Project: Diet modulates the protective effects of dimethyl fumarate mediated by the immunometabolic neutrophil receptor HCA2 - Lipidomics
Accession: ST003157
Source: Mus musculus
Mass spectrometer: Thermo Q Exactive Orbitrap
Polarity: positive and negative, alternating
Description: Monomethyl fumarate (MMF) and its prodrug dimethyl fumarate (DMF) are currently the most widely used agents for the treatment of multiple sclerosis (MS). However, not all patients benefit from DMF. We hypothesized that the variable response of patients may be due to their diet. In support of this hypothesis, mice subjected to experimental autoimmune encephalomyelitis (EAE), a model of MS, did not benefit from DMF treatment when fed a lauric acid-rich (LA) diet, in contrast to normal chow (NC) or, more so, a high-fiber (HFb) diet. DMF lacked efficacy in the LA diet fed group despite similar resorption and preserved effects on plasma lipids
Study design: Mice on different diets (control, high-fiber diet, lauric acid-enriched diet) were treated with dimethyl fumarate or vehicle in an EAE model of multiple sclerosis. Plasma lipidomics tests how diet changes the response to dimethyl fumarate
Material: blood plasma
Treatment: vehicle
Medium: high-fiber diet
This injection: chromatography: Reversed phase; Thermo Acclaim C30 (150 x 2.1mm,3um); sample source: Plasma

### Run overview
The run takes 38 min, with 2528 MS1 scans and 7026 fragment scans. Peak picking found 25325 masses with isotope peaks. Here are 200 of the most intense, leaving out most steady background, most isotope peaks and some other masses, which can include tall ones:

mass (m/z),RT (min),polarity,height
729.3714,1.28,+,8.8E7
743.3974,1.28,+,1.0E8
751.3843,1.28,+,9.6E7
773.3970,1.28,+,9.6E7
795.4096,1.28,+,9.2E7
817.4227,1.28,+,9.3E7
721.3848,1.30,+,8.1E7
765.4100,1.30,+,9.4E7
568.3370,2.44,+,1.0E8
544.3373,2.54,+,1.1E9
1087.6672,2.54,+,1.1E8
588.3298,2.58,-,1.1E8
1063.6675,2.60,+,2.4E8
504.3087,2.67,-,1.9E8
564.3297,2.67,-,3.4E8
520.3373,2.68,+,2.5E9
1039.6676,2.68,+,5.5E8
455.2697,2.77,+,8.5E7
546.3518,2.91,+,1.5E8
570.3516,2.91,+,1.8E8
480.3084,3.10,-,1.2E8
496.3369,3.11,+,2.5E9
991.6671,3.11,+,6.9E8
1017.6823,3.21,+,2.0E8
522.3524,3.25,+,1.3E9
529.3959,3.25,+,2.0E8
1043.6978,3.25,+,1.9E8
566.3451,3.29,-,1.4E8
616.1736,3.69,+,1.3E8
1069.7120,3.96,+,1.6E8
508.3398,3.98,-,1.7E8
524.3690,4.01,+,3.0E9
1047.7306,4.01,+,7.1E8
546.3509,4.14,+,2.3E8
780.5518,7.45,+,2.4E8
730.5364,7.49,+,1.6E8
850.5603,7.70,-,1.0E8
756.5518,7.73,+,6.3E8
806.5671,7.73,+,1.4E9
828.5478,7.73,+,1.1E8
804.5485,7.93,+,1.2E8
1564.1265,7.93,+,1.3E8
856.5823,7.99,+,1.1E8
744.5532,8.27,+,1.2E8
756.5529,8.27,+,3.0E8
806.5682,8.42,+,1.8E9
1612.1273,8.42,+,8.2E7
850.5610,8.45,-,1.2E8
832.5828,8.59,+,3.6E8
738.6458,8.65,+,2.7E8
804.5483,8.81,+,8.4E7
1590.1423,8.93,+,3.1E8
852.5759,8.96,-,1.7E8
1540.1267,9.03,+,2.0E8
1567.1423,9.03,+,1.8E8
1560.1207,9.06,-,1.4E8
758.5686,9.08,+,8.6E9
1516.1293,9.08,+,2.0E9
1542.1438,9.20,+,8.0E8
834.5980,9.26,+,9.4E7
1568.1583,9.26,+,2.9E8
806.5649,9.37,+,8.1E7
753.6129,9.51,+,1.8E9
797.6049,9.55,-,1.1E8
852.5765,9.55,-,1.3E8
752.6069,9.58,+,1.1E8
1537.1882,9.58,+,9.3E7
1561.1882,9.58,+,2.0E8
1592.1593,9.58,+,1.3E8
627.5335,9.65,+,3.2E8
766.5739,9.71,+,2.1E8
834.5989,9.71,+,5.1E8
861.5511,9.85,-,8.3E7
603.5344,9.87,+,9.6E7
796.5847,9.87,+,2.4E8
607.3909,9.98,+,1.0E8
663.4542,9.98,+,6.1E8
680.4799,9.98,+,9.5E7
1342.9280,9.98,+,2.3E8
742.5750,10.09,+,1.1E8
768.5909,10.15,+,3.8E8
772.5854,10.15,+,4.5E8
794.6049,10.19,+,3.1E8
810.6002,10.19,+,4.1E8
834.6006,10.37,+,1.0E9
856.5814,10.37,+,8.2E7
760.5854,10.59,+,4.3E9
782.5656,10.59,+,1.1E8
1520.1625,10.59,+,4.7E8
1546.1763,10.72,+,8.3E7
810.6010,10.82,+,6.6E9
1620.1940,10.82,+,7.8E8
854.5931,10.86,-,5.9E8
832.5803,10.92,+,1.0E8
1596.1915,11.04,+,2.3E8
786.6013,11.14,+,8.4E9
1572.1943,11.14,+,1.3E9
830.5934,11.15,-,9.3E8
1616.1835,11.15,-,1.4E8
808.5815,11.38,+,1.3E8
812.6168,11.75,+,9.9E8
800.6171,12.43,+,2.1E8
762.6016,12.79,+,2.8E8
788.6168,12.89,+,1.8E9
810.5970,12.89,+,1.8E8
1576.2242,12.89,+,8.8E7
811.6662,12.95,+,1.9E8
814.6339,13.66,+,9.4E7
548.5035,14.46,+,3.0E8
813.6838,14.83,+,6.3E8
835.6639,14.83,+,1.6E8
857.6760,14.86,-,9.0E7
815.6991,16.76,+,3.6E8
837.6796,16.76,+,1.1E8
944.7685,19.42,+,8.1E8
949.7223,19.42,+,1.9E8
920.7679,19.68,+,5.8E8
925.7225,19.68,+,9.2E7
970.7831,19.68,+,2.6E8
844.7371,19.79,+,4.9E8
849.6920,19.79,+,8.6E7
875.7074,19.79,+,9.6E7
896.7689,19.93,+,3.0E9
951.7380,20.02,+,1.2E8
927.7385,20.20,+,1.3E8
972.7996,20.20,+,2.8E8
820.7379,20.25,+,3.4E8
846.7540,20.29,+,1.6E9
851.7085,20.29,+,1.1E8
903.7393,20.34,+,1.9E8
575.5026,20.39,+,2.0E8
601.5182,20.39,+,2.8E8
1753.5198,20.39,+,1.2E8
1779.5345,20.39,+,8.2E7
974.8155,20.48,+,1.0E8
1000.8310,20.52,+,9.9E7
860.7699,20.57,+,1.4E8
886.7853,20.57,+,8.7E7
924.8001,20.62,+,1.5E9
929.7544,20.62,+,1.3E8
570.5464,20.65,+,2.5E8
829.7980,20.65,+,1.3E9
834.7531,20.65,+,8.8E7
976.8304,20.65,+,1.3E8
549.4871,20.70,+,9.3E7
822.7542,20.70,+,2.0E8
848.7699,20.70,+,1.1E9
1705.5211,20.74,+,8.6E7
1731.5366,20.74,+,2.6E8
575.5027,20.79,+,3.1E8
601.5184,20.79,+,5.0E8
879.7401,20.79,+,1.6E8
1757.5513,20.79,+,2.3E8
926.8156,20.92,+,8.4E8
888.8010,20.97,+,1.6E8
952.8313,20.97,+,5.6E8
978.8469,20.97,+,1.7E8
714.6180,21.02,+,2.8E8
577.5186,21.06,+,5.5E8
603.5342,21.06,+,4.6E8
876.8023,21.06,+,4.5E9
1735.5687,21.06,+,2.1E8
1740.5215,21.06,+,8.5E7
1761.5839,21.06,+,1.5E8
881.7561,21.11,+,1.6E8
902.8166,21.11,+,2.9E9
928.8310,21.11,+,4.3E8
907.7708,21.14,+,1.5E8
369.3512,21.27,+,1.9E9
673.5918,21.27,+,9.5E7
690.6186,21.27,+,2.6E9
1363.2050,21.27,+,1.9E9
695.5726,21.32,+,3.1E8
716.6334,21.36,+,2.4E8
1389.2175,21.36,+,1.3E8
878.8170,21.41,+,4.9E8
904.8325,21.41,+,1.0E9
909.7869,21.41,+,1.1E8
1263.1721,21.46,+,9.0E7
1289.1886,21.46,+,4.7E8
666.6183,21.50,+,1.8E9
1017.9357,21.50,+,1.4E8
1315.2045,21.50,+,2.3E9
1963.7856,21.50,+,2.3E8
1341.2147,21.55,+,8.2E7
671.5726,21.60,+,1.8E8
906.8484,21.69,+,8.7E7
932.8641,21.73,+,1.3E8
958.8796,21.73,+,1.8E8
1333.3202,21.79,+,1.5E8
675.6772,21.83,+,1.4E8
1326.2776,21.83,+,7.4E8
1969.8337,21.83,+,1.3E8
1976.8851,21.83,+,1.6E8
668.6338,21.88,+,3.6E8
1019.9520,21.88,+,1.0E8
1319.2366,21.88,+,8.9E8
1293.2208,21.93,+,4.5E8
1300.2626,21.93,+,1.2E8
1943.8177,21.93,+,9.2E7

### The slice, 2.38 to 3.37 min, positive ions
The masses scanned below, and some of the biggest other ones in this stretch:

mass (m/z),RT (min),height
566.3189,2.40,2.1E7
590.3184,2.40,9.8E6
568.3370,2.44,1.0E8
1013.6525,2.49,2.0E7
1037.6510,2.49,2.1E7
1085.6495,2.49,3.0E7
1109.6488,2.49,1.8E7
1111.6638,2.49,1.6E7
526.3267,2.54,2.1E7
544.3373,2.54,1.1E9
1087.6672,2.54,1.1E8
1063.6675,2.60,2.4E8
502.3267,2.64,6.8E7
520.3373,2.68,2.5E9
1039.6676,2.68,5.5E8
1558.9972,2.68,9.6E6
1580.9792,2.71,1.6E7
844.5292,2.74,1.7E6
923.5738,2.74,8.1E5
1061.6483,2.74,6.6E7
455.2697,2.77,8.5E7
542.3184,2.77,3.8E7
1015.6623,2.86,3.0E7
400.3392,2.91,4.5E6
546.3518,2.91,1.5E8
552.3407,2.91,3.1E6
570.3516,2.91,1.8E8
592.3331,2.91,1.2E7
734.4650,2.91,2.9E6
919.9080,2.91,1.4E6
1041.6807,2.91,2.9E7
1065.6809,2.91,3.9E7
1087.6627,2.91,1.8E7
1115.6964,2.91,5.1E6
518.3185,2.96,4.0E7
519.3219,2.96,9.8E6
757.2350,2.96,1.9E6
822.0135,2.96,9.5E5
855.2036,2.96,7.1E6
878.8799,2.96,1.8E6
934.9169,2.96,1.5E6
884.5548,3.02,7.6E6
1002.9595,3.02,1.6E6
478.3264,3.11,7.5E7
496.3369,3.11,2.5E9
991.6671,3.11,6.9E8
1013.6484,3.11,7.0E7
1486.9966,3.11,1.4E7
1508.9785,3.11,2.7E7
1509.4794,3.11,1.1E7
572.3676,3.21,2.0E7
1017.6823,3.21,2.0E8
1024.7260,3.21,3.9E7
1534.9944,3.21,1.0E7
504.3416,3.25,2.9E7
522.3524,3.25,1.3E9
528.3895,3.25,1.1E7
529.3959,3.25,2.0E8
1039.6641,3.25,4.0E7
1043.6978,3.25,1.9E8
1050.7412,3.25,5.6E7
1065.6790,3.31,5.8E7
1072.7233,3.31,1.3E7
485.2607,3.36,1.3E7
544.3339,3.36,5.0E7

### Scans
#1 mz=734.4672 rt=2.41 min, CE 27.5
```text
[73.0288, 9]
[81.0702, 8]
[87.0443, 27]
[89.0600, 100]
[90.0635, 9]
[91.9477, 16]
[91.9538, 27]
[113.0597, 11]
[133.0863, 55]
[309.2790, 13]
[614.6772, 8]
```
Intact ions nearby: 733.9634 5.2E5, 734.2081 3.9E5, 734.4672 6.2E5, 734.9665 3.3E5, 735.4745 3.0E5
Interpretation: By mass alone: 89.0600 C4H9O2+, 87.0443 C4H7O2+, 81.0702 C6H9+, 73.0288 C3H5O2+. Candidate ion formulas, none certain: C37H68NO13+ 0.24. The spectrum may be mixed.

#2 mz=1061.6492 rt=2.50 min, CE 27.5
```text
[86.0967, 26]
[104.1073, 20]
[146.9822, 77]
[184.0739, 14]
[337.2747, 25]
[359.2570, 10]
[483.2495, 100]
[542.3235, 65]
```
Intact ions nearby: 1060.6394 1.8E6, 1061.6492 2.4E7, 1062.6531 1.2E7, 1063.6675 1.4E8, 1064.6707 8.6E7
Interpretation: The ion is C52H100N2NaO14P2+. Estimated probability 0.90.
Assigned peaks: 86.0967 C5H12N+; 104.1073 C5H14NO+; 146.9822 C2H5NaO4P+

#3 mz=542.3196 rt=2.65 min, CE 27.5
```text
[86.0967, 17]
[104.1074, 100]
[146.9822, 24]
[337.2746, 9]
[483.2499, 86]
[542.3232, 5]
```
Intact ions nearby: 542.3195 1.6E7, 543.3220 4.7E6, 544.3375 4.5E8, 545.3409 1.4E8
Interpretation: Ion C26H50NNaO7P+, likely [M+Na]+ of C26H50NO7P; structure open. Estimated probability 0.99.
Assigned peaks: 86.0967 C5H12N+; 104.1074 C5H14NO+; 146.9822 C2H5NaO4P+; 483.2499 C23H41NaO7P+; 542.3232 C26H50NNaO7P+ (precursor)

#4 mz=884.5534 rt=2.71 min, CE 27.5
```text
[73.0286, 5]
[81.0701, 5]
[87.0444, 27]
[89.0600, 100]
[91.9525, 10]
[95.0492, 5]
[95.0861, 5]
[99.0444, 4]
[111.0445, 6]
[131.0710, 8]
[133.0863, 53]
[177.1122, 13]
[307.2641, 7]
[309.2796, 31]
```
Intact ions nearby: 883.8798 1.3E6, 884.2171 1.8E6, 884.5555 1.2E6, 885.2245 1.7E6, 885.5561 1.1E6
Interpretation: By mass alone: 89.0600 C4H9O2+, 87.0444 C4H7O2+, 73.0286 C3H5O2+. The spectrum may be mixed.

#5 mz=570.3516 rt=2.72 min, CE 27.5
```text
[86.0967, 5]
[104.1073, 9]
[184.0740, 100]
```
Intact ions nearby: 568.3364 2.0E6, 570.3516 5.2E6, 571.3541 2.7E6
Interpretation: The ion is C30H53NO7P+. Estimated probability 1.00.
Assigned peaks: 86.0967 C5H12N+; 104.1073 C5H14NO+; 184.0740 C5H15NO4P+

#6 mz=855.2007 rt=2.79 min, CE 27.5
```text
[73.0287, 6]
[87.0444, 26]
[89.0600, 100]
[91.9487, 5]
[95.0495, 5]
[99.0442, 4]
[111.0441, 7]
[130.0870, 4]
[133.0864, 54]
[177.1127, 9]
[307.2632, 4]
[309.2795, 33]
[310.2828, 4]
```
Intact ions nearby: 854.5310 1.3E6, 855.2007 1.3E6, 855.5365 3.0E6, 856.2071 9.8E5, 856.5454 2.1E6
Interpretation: By mass alone: 89.0600 C4H9O2+, 87.0444 C4H7O2+, 73.0287 C3H5O2+. The spectrum may be mixed.

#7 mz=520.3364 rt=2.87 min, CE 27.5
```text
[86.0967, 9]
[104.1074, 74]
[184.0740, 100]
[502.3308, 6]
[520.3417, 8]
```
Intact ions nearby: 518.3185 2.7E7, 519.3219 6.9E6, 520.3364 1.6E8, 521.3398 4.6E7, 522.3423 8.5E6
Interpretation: LPC 18:2, C26H50NO7P, [M+H]+; lysophosphatidylcholine by its class-specific fragments.
Assigned peaks: 86.0967 C5H12N+; 104.1074 C5H14NO+; 184.0740 C5H15NO4P+; 502.3308 C26H49NO6P+; 520.3417 C26H51NO7P+ (precursor)

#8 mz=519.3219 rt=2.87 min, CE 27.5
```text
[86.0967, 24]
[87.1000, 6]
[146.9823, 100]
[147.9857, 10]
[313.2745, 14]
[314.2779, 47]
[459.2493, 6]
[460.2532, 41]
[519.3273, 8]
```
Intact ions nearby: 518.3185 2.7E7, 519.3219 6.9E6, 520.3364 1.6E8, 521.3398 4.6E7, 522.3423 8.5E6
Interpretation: Best ion formula, uncertain: C24H50NNaO7P+. What was isolated is the M+1 isotope of that ion. Estimated probability 0.63.

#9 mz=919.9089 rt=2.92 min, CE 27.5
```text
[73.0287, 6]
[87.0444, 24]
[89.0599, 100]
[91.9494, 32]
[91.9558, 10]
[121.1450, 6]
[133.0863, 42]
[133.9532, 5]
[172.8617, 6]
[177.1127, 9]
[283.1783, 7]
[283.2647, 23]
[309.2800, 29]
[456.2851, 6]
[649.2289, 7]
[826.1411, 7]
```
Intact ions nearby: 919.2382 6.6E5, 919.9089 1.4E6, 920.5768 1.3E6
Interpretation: By mass alone: 89.0599 C4H9O2+, 87.0444 C4H7O2+, 73.0287 C3H5O2+.

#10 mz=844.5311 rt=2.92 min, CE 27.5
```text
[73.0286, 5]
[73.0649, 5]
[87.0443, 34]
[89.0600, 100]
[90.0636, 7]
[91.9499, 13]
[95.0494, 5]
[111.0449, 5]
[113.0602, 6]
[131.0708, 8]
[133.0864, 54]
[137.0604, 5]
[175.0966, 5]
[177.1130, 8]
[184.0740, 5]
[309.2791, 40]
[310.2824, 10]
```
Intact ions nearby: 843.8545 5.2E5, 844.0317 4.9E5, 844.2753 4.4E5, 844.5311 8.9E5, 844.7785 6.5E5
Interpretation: By mass alone: 89.0600 C4H9O2+, 87.0443 C4H7O2+, 73.0286 C3H5O2+. The spectrum may be mixed.

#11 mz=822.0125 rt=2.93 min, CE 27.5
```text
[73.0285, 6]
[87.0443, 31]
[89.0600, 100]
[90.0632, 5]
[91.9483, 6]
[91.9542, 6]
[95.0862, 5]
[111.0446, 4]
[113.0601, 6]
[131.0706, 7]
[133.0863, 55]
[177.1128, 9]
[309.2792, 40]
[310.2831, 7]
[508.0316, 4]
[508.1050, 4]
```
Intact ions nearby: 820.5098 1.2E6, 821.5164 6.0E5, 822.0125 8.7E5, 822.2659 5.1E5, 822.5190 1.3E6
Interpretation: By mass alone: 89.0600 C4H9O2+, 87.0443 C4H7O2+, 73.0285 C3H5O2+. The spectrum may be mixed.

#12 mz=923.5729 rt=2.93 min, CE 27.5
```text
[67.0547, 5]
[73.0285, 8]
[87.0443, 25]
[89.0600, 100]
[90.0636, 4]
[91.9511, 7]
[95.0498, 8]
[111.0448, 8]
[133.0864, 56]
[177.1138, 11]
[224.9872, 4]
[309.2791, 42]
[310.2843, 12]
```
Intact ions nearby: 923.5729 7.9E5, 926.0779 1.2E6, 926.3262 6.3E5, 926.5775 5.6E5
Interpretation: By mass alone: 89.0600 C4H9O2+, 87.0443 C4H7O2+, 73.0285 C3H5O2+, 67.0547 C5H7+.

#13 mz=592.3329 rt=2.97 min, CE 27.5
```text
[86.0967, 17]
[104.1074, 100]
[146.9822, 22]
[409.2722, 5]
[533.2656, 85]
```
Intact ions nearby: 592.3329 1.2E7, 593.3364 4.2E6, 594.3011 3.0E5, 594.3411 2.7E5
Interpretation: A weak lead: LPC 22:5, C30H52NO7P, [M+Na]+. Estimated probability 0.57.
Assigned peaks: 86.0967 C5H12N+; 104.1074 C5H14NO+; 146.9822 C2H5NaO4P+; 533.2656 C27H43NaO7P+

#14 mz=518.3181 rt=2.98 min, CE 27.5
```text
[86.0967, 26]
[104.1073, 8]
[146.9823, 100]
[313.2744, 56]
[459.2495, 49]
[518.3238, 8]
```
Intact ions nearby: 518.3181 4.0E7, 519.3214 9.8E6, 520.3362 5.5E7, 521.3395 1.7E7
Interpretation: The ion is C24H50NNaO7P+. Estimated probability 1.00.
Assigned peaks: 86.0967 C5H12N+; 104.1073 C5H14NO+; 146.9823 C2H5NaO4P+; 313.2744 C19H37O3+; 459.2495 C21H41NaO7P+; 518.3238 C24H50NNaO7P+ (precursor)

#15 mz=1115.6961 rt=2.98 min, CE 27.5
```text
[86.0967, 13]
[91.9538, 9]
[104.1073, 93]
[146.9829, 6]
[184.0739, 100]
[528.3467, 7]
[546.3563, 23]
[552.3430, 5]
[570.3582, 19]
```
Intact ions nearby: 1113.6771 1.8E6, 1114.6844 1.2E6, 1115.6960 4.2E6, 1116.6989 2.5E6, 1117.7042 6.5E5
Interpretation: Best ion formula, uncertain: C56H104N2NaO14P2+. What was isolated is the M+2 isotope of that ion. Estimated probability 0.80.

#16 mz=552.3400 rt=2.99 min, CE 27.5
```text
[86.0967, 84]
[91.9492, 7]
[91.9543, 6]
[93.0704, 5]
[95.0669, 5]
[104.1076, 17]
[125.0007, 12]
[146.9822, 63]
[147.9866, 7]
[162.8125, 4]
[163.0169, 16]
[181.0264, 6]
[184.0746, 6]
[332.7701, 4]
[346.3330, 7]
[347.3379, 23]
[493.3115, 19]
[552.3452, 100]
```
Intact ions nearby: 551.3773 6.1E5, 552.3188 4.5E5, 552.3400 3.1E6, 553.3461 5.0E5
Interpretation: By mass alone: 104.1076 C5H14NO+, 93.0704 C7H9+, 86.0967 C5H12N+.

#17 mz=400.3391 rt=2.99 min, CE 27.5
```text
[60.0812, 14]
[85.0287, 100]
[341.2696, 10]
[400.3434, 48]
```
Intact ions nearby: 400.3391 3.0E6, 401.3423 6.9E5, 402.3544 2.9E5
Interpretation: The ion is C23H46NO4+. Estimated probability 1.00.
Assigned peaks: 60.0812 C3H10N+; 85.0287 C4H5O2+; 341.2696 C20H37O4+; 400.3434 C23H46NO4+ (precursor)

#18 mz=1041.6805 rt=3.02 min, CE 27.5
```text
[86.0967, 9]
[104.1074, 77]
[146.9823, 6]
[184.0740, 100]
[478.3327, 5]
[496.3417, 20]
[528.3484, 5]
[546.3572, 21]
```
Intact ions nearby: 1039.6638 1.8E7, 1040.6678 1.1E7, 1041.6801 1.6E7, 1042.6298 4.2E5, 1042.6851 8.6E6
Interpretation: By mass alone: 104.1074 C5H14NO+, 86.0967 C5H12N+.

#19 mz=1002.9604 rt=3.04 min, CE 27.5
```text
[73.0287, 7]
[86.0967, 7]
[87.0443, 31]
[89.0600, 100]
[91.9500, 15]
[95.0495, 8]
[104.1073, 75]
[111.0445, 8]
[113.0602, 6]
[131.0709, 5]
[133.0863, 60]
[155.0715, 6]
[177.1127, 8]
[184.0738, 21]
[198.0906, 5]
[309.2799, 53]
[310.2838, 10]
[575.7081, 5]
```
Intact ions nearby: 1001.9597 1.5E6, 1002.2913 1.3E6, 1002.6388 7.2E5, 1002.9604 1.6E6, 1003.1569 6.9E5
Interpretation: By mass alone: 104.1073 C5H14NO+, 89.0600 C4H9O2+, 87.0443 C4H7O2+, 86.0967 C5H12N+, 73.0287 C3H5O2+.

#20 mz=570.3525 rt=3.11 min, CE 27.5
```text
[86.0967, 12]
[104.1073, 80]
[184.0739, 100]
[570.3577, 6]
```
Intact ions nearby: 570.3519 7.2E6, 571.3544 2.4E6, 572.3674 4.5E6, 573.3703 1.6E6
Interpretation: Comes out with scan 13, and the two masses fit one molecule, C30H52NO7P, as [M+Na]+ there and [M+H]+ here. LPC 22:5, C30H52NO7P, [M+H]+; lysophosphatidylcholine by its class-specific fragments.
Assigned peaks: 86.0967 C5H12N+; 104.1073 C5H14NO+; 184.0739 C5H15NO4P+; 570.3577 C30H53NO7P+ (precursor)

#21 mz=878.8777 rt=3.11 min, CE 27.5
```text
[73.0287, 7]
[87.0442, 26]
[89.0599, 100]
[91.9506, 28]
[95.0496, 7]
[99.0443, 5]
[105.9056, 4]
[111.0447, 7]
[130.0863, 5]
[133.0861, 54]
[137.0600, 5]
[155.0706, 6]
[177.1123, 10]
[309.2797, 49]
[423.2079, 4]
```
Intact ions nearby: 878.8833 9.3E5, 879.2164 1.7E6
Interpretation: By mass alone: 89.0599 C4H9O2+, 87.0442 C4H7O2+, 73.0287 C3H5O2+. The spectrum may be mixed.

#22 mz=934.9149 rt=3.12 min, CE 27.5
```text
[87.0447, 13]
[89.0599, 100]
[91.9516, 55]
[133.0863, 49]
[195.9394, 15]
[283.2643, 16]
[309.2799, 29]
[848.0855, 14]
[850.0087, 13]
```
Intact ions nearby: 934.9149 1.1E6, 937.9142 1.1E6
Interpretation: By mass alone: 89.0599 C4H9O2+, 87.0447 C4H7O2+.

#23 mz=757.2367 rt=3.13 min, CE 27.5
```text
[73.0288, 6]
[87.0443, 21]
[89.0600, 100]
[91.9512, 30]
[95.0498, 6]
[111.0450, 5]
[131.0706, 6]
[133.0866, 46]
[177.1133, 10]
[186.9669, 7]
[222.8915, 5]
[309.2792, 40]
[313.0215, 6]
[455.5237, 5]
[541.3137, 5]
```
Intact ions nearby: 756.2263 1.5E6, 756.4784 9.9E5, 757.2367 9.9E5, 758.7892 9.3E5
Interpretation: By mass alone: 89.0600 C4H9O2+, 87.0443 C4H7O2+, 73.0288 C3H5O2+.

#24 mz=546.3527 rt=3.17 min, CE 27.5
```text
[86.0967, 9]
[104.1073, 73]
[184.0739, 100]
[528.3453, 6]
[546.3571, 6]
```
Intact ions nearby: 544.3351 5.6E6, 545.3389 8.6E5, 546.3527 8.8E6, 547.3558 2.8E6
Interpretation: LPC 20:3, C28H52NO7P, [M+H]+; lysophosphatidylcholine by its class-specific fragments. The chain is known only by its carbons and double bonds.
Assigned peaks: 86.0967 C5H12N+; 104.1073 C5H14NO+; 184.0739 C5H15NO4P+; 528.3453 C28H51NO6P+; 546.3571 C28H53NO7P+ (precursor)

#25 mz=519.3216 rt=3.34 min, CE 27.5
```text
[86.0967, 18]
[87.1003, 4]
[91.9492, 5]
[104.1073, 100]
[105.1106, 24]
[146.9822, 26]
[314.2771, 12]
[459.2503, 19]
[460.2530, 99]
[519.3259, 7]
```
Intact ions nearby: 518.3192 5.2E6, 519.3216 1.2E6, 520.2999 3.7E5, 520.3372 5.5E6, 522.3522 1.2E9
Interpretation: A weak lead: LPC 16:0, C24H50NO7P, [M+Na]+. What was isolated is the M+1 isotope of that ion. Estimated probability 0.61.

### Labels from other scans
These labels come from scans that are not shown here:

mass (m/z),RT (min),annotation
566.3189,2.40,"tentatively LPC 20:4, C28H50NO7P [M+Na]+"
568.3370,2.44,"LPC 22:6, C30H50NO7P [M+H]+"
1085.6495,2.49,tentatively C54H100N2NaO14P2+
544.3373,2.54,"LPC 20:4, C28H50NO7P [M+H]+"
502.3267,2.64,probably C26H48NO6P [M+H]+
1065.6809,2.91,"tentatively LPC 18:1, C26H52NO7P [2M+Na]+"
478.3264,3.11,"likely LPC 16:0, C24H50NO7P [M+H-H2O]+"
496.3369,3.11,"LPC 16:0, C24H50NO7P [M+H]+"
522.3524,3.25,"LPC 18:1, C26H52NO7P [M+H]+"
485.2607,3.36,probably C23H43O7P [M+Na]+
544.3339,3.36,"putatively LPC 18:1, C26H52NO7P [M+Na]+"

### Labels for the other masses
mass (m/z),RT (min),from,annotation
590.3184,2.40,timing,probably [M+Na]+ of the molecule that gives 568.3370 (LPC 22:6)
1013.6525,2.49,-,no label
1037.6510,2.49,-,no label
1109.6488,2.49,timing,probably [2M+Na]+ of the molecule that gives 544.3373 (LPC 20:4)
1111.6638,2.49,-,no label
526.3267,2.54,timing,probably [M+H-H2O]+ of the molecule that gives 544.3373 (LPC 20:4)
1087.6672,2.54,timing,probably [2M+H]+ of the molecule that gives 544.3373 (LPC 20:4)
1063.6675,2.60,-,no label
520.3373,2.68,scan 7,"LPC 18:2, C26H50NO7P [M+H]+"
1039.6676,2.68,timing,probably [2M+H]+ of the molecule that gives 520.3373 (LPC 18:2)
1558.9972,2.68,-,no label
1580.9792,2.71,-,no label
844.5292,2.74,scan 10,no label
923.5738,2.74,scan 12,no label
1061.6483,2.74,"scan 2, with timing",probably [2M+Na]+ of the molecule that gives 520.3373 (LPC 18:2)
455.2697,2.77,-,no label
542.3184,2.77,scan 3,probably C26H50NO7P [M+Na]+
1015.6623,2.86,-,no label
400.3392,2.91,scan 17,C23H46NO4+
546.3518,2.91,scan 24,"LPC 20:3, C28H52NO7P [M+H]+"
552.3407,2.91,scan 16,no label
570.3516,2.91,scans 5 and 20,"LPC 22:5, C30H52NO7P [M+H]+"
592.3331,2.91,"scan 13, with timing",probably [M+Na]+ of the molecule that gives 570.3516 (LPC 22:5)
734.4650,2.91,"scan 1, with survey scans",probably an isotope peak of 733.9630
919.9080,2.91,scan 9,no label
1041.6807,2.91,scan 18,no label
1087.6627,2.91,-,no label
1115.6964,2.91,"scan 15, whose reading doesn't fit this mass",no label
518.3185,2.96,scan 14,C24H50NNaO7P+
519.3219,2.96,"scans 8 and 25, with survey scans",probably an isotope peak of 518.3185
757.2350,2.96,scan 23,no label
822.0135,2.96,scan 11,no label
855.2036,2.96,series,"likely an ethoxylated polymer, one of a series with steps of C2H4O"
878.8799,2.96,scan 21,no label
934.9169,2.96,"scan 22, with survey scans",probably an isotope peak of 934.2454
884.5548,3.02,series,"likely an ethoxylated polymer, one of a series with steps of C2H4O"
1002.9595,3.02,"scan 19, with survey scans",probably an isotope peak of 1001.9581
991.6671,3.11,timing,probably [2M+H]+ of the molecule that gives 496.3369 (LPC 16:0)
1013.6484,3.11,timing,probably [2M+Na]+ of the molecule that gives 496.3369 (LPC 16:0)
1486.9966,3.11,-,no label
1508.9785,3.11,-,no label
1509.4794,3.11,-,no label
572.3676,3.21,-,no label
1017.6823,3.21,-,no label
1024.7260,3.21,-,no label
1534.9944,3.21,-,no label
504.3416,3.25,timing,probably [M+H-H2O]+ of the molecule that gives 522.3524 (LPC 18:1)
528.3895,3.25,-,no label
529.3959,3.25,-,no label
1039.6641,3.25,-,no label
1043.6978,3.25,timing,probably [2M+H]+ of the molecule that gives 522.3524 (LPC 18:1)
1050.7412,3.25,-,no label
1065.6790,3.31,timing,probably [2M+Na]+ of the molecule that gives 522.3524 (LPC 18:1)
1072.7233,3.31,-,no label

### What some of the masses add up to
- At 2.44 min, 2 masses probably come from one molecule, LPC 22:6 (C30H50NO7P): 568.3370 [M+H]+ and 590.3184 [M+Na]+.
- At 2.54 min, 4 masses probably come from one molecule, LPC 20:4 (C28H50NO7P): 544.3373 [M+H]+, 526.3267 [M+H-H2O]+, 1087.6672 [2M+H]+ and 1109.6488 [2M+Na]+.
- At 2.68 min, 3 masses probably come from one molecule, LPC 18:2 (C26H50NO7P): 520.3373 [M+H]+, 1039.6676 [2M+H]+ and 1061.6483 [2M+Na]+.
- At 2.91 min, 2 masses probably come from one molecule, LPC 22:5 (C30H52NO7P): 570.3516 [M+H]+ and 592.3331 [M+Na]+.
- At 3.11 min, 3 masses probably come from one molecule, LPC 16:0 (C24H50NO7P): 496.3369 [M+H]+, 991.6671 [2M+H]+ and 1013.6484 [2M+Na]+.
- At 3.25 min, 4 masses probably come from one molecule, LPC 18:1 (C26H52NO7P): 522.3524 [M+H]+, 504.3416 [M+H-H2O]+, 1043.6978 [2M+H]+ and 1065.6790 [2M+Na]+.